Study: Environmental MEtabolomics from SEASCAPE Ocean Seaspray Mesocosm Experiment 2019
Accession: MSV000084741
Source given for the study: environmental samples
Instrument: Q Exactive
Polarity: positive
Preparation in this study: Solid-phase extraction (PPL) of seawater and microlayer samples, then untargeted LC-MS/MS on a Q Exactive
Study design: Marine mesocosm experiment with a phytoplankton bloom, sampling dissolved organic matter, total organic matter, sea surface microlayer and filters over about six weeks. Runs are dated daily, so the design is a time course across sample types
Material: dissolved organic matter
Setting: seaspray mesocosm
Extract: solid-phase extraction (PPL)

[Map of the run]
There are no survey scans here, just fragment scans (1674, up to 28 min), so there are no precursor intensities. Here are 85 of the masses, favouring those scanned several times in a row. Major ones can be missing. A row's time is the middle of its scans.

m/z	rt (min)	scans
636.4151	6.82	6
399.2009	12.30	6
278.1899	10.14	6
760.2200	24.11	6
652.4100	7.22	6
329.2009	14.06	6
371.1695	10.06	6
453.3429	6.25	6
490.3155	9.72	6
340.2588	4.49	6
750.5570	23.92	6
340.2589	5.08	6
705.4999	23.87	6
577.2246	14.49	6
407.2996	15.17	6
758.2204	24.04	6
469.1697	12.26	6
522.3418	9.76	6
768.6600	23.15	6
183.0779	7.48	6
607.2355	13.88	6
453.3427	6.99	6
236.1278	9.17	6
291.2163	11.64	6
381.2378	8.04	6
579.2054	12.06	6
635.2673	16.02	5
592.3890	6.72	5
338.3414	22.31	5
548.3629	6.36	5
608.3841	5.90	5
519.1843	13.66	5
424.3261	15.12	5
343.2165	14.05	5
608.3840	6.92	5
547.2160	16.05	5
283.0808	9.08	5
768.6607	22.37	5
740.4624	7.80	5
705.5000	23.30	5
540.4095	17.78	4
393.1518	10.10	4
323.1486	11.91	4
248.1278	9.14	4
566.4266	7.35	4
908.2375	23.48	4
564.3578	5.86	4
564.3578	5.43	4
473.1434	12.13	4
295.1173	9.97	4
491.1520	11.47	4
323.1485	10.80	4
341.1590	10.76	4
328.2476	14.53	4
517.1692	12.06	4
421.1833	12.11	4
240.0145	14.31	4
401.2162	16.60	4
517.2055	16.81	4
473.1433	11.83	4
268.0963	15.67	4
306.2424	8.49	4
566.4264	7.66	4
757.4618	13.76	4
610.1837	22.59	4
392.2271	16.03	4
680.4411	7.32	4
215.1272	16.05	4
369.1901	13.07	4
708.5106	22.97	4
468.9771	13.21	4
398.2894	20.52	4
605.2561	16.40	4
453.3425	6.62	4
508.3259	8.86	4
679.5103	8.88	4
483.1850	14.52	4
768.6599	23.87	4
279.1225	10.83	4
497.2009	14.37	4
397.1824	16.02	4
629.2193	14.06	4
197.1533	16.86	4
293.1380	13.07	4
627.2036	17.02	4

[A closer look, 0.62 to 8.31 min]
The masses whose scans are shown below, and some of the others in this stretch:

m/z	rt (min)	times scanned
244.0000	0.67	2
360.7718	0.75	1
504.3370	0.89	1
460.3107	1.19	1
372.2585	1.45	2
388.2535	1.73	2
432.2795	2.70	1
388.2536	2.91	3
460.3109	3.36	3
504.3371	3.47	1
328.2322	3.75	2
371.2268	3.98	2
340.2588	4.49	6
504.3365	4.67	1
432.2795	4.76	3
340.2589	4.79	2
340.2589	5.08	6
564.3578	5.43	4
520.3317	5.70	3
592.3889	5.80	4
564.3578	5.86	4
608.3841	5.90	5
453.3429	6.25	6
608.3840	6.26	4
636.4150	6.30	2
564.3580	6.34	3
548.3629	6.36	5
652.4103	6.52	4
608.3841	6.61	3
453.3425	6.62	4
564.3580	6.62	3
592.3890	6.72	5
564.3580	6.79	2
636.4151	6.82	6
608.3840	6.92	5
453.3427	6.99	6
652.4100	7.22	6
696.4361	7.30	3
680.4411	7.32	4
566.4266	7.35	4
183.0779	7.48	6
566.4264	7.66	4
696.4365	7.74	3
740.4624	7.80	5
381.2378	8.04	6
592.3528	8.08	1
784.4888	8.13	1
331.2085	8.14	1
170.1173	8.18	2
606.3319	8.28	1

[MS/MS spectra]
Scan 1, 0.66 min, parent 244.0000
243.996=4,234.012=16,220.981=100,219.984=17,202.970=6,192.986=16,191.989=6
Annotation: Reads as inorganic or metal-containing ion.

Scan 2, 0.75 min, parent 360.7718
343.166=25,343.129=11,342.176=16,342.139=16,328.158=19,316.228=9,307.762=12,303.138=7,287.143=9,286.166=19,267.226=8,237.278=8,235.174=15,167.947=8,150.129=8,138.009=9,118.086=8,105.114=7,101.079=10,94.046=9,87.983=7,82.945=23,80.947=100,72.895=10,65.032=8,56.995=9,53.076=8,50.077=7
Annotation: Reads as inorganic or metal-containing ion. This scan alone may not settle the call.

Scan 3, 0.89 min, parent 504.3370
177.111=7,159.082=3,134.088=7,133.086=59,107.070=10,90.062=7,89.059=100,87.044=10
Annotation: Ion C22H50NO11+, likely [M+NH4]+ of C22H46O11; structure open. Class: Organooxygen compounds.
Annotated peaks:
87.044 C4H7O2+
89.059 C4H9O2+
107.070 C4H11O3+
133.086 C6H13O3+
177.111 C8H17O4+
Possible structures for C22H46O11 [M+NH4]+ (probability):
CCOCCOCCOCCOCCOCCOCCOCCOCCOCCOCCO: 10%
OCCOCCOCCOCCOCCCCOCCOCCOCCOCCOCCO: 7%
something else: 83%

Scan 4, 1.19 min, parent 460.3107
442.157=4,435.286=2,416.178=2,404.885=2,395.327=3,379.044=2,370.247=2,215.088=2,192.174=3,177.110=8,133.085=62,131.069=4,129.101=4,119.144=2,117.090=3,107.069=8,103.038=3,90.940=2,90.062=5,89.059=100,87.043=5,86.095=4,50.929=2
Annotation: Fragments with one fitting formula: 133.085 C6H13O3+, 89.059 C4H9O2+. Possible markers: 133.085 (polyethylene glycol unit), 89.059 (polyethylene glycol unit). No confident formula. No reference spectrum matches.

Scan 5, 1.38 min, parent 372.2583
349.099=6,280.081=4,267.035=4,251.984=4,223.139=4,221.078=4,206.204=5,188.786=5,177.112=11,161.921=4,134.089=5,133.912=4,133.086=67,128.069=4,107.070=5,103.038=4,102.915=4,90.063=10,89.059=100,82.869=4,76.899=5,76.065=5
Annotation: Ion C16H38NO8+, likely [M+NH4]+ of C16H34O8; structure open. This scan alone may not settle the call.
Annotated peaks:
89.059 C4H9O2+
107.070 C4H11O3+
133.086 C6H13O3+
177.112 C8H17O4+
Possible structures for C16H34O8 [M+NH4]+ (probability):
CCOCCOCCOCCOCCOCCOCCOCCO: 10%
something else: 90%

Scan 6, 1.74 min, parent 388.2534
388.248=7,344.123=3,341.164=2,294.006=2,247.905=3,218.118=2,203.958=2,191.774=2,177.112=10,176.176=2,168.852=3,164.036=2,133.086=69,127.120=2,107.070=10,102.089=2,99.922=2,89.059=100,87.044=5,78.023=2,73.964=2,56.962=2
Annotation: Likely Octaethylene glycol, OCCOCCOCCOCCOCCOCCOCCOCCO (C16H34O9, [M+NH4]+). Class: Organooxygen compounds.
Annotated peaks:
87.044 C4H7O2+
89.059 C4H9O2+
107.070 C4H11O3+
133.086 C6H13O3+
177.112 C8H17O4+
Possible structures for C16H34O9 [M+NH4]+ (probability):
Octaethylene glycol, OCCOCCOCCOCCOCCOCCOCCOCCO: 90%
something else: 10%

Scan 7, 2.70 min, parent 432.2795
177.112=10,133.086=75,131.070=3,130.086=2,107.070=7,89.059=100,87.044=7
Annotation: Likely Nonaethylene glycol, OCCOCCOCCOCCOCCOCCOCCOCCOCCO (C18H38O10, [M+NH4]+). Class: Organooxygen compounds.
Annotated peaks:
87.044 C4H7O2+
89.059 C4H9O2+
107.070 C4H11O3+
133.086 C6H13O3+
177.112 C8H17O4+
Possible structures for C18H38O10 [M+NH4]+ (probability):
Nonaethylene glycol, OCCOCCOCCOCCOCCOCCOCCOCCOCCO: 86%
something else: 14%

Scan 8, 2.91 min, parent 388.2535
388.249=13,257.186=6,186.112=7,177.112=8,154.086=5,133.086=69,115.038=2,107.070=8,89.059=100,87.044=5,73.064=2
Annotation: Likely Octaethylene glycol, OCCOCCOCCOCCOCCOCCOCCOCCO (C16H34O9, [M+NH4]+). Class: Organooxygen compounds.
Annotated peaks:
87.044 C4H7O2+
89.059 C4H9O2+
107.070 C4H11O3+
133.086 C6H13O3+
154.086 C8H12NO2+
177.112 C8H17O4+
186.112 C9H16NO3+
388.249 C16H38NO9+ (precursor)
Possible structures for C16H34O9 [M+NH4]+ (probability):
Octaethylene glycol, OCCOCCOCCOCCOCCOCCOCCOCCO: 89%
something else: 11%

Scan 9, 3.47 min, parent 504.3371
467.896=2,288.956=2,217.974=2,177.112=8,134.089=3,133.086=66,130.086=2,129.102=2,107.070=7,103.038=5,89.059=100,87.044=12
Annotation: Ion C22H50NO11+, likely [M+NH4]+ of C22H46O11; structure open. Class: Organooxygen compounds.
Annotated peaks:
87.044 C4H7O2+
89.059 C4H9O2+
103.038 C4H7O3+
107.070 C4H11O3+
133.086 C6H13O3+
177.112 C8H17O4+
Possible structures for C22H46O11 [M+NH4]+ (probability):
CCOCCOCCOCCOCCOCCOCCOCCOCCOCCOCCO: 10%
OCCOCCOCCOCCOCCCCOCCOCCOCCOCCOCCO: 7%
something else: 83%

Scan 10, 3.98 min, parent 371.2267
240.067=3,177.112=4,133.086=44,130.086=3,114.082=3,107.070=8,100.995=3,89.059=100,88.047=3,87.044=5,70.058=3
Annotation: Likely Octaethylene glycol, OCCOCCOCCOCCOCCOCCOCCOCCO (C16H34O9, [M+H]+). Class: Organooxygen compounds.
Annotated peaks:
87.044 C4H7O2+
89.059 C4H9O2+
107.070 C4H11O3+
133.086 C6H13O3+
177.112 C8H17O4+
Possible structures for C16H34O9 [M+H]+ (probability):
Octaethylene glycol, OCCOCCOCCOCCOCCOCCOCCOCCO: 77%
something else: 23%

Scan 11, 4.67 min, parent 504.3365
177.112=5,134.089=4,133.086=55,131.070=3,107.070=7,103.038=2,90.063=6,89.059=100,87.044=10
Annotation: Ion C22H50NO11+, likely [M+NH4]+ of C22H46O11; structure open. Class: Organooxygen compounds.
Annotated peaks:
87.044 C4H7O2+
89.059 C4H9O2+
107.070 C4H11O3+
133.086 C6H13O3+
177.112 C8H17O4+
Possible structures for C22H46O11 [M+NH4]+ (probability):
CCOCCOCCOCCOCCOCCOCCOCCOCCOCCOCCO: 10%
OCCOCCOCCOCCOCCCCOCCOCCOCCOCCOCCO: 7%
something else: 83%

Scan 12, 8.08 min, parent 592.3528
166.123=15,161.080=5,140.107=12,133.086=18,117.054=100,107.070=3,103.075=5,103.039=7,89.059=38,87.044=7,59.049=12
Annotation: Likely COC(=O)COCCOCCOCCOCCOCCOCCOCCOCCOCCOCCOCCO (C25H50O14, [M+NH4]+). Class: Carboxylic acids and derivatives.
Annotated peaks:
59.049 C3H7O+
87.044 C4H7O2+
89.059 C4H9O2+
103.039 C4H7O3+
103.075 C5H11O2+
117.054 C5H9O3+
133.086 C6H13O3+
161.080 C7H13O4+
166.123 C10H16NO+
Possible structures for C25H50O14 [M+NH4]+ (probability):
COC(=O)COCCOCCOCCOCCOCCOCCOCCOCCOCCOCCOCCO: 71%
O=C(O)CCOCCOCCOCCOCCOCCOCCOCCOCCOCCOCCOCCO: 3%
something else: 26%

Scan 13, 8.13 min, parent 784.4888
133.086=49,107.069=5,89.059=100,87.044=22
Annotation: Likely HO-PEG17-OH, OCCOCCOCCOCCOCCOCCOCCOCCOCCOCCOCCOCCOCCOCCOCCOCCOCCO (C34H70O18, [M+NH4]+). Class: Organooxygen compounds.
Annotated peaks:
87.044 C4H7O2+
89.059 C4H9O2+
133.086 C6H13O3+
Possible structures for C34H70O18 [M+NH4]+ (probability):
HO-PEG17-OH, OCCOCCOCCOCCOCCOCCOCCOCCOCCOCCOCCOCCOCCOCCOCCOCCOCCO: 87%
something else: 13%

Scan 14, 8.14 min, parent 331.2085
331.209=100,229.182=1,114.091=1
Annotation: Composition C15H32NaO6+; not identified further. This ion alone may not settle the call.

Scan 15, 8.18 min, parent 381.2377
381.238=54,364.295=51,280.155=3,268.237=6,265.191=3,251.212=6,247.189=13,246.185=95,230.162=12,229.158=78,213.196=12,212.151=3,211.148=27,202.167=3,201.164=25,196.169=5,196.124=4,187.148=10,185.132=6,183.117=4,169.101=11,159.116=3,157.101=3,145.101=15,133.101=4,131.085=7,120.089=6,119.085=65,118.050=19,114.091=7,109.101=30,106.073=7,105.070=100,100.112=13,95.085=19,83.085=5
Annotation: Tentative formulas, best first: C20H33N2O5+ 0.51. The first would be C20H32N2O5 as [M+H]+. If C20H33N2O5+: peaks explained: 251.212 C15H27N2O+, 246.185 C16H24NO+, 229.158 C16H21O+, 213.196 C12H25N2O+, 201.164 C15H21+, 196.169 C12H22NO+, 187.148 C14H19+, 185.132 C14H17+, 183.117 C14H15+, 169.101 C13H13+, 145.101 C11H13+, 131.085 C10H11+, 119.085 C9H11+, 118.050 C4H8NO3+, 114.091 C6H12NO+, 109.101 C8H13+, 105.070 C8H9+, 100.112 C6H14N+, 95.085 C7H11+, 83.085 C6H11+. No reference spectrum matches.

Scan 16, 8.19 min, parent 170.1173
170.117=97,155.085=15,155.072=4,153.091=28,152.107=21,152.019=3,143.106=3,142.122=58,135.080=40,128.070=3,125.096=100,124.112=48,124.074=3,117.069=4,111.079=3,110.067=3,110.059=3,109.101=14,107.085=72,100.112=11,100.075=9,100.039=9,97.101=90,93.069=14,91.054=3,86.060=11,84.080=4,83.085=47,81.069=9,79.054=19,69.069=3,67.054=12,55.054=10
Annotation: Composition C9H16NO2+; not identified further.
Annotated peaks:
55.054 C4H7+
67.054 C5H7+
79.054 C6H7+
81.069 C6H9+
83.085 C6H11+
86.060 C4H8NO+
93.069 C7H9+
97.101 C7H13+
100.039 C4H6NO2+
100.075 C5H10NO+
100.112 C6H14N+
107.085 C8H11+
109.101 C8H13+
117.069 C9H9+
124.112 C8H14N+
125.096 C8H13O+
135.080 C9H11O+
142.122 C8H16NO+
152.107 C9H14NO+
153.091 C9H13O2+
170.117 C9H16NO2+ (precursor)
Possible structures for C9H17NO3 [M+H-H2O]+ (probability):
9-amino-9-oxononanoic acid, NC(=O)CCCCCCCC(=O)O: 10%
something else: 90%

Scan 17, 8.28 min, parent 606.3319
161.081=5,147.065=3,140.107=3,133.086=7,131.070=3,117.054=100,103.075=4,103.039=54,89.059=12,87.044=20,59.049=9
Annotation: Likely COC(=O)COCCOCCOCCOCCOCCOCCOCCOCCOCCOCCOCC(=O)O (C25H48O15, [M+NH4]+). Class: Carboxylic acids and derivatives.
Annotated peaks:
59.049 C3H7O+
87.044 C4H7O2+
89.059 C4H9O2+
103.039 C4H7O3+
117.054 C5H9O3+
133.086 C6H13O3+
161.081 C7H13O4+
Possible structures for C25H48O15 [M+NH4]+ (probability):
COC(=O)COCCOCCOCCOCCOCCOCCOCCOCCOCCOCCOCC(=O)O: 71%
something else: 29%

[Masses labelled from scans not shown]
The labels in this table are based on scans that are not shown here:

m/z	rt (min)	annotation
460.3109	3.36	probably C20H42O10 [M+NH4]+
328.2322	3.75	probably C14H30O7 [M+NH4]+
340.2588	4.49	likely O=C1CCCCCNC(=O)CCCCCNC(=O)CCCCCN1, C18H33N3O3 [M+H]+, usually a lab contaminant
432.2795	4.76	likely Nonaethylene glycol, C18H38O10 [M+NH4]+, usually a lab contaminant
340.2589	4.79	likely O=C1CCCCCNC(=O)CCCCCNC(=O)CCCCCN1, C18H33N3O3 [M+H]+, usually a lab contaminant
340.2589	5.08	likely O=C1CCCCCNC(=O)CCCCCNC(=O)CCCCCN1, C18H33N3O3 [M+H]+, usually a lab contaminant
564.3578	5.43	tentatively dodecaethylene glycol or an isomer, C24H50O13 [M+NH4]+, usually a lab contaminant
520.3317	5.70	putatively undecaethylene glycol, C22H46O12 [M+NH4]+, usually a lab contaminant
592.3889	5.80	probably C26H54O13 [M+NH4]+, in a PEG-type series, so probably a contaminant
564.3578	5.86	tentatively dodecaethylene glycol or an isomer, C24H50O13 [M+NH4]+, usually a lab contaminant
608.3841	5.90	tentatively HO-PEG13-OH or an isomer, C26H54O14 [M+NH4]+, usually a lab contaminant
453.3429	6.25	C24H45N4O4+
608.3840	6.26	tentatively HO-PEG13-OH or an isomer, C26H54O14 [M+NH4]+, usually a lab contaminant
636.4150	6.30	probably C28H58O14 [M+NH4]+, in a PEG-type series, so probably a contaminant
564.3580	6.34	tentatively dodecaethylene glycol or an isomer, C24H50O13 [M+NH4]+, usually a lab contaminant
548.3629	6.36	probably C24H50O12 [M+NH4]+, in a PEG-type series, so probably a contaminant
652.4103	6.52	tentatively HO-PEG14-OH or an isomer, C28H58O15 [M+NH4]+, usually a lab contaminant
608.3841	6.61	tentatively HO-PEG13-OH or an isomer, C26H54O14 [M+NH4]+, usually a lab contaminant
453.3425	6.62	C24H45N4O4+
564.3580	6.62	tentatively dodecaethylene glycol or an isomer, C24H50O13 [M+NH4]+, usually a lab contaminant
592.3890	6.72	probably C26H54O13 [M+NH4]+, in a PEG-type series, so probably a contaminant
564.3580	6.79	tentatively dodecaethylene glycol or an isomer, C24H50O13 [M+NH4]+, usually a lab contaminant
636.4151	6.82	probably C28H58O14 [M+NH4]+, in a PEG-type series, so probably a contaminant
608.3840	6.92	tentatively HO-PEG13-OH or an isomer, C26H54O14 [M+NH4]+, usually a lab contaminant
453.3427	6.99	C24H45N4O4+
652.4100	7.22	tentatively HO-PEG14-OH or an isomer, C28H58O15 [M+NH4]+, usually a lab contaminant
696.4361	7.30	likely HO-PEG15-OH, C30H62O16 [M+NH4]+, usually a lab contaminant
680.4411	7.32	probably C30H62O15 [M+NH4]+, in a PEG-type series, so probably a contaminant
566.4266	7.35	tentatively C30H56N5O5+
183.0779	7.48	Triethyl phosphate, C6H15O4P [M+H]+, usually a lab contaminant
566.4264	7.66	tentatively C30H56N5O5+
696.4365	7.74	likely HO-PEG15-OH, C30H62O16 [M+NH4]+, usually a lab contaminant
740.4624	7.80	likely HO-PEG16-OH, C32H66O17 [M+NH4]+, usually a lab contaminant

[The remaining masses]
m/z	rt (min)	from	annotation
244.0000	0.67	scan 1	probably an inorganic or metal-containing ion
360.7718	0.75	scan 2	probably an inorganic or metal-containing ion
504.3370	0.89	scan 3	probably C22H46O11 [M+NH4]+
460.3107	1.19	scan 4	unknown
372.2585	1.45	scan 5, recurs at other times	probably C16H34O8 [M+NH4]+ (perhaps background, or a peak's tail)
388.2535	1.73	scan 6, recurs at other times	likely Octaethylene glycol, C16H34O9 [M+NH4]+, usually a lab contaminant (perhaps background, or a peak's tail)
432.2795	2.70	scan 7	likely Nonaethylene glycol, C18H38O10 [M+NH4]+, usually a lab contaminant
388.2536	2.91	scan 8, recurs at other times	likely Octaethylene glycol, C16H34O9 [M+NH4]+, usually a lab contaminant (perhaps background, or a peak's tail)
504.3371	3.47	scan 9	probably C22H46O11 [M+NH4]+
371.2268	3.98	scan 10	likely Octaethylene glycol, C16H34O9 [M+H]+, usually a lab contaminant
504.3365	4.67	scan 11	probably C22H46O11 [M+NH4]+
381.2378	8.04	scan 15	unknown
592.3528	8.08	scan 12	likely COC(=O)COCCOCCOCCOCCOCCOCCOCCOCCOCCOCCOCCO, C25H50O14 [M+NH4]+, usually a lab contaminant
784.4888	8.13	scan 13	likely HO-PEG17-OH, C34H70O18 [M+NH4]+, usually a lab contaminant
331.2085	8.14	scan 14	probably C15H32NaO6+
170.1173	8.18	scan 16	C9H16NO2+
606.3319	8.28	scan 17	likely COC(=O)COCCOCCOCCOCCOCCOCCOCCOCCOCCOCCOCC(=O)O, C25H48O15 [M+NH4]+, usually a lab contaminant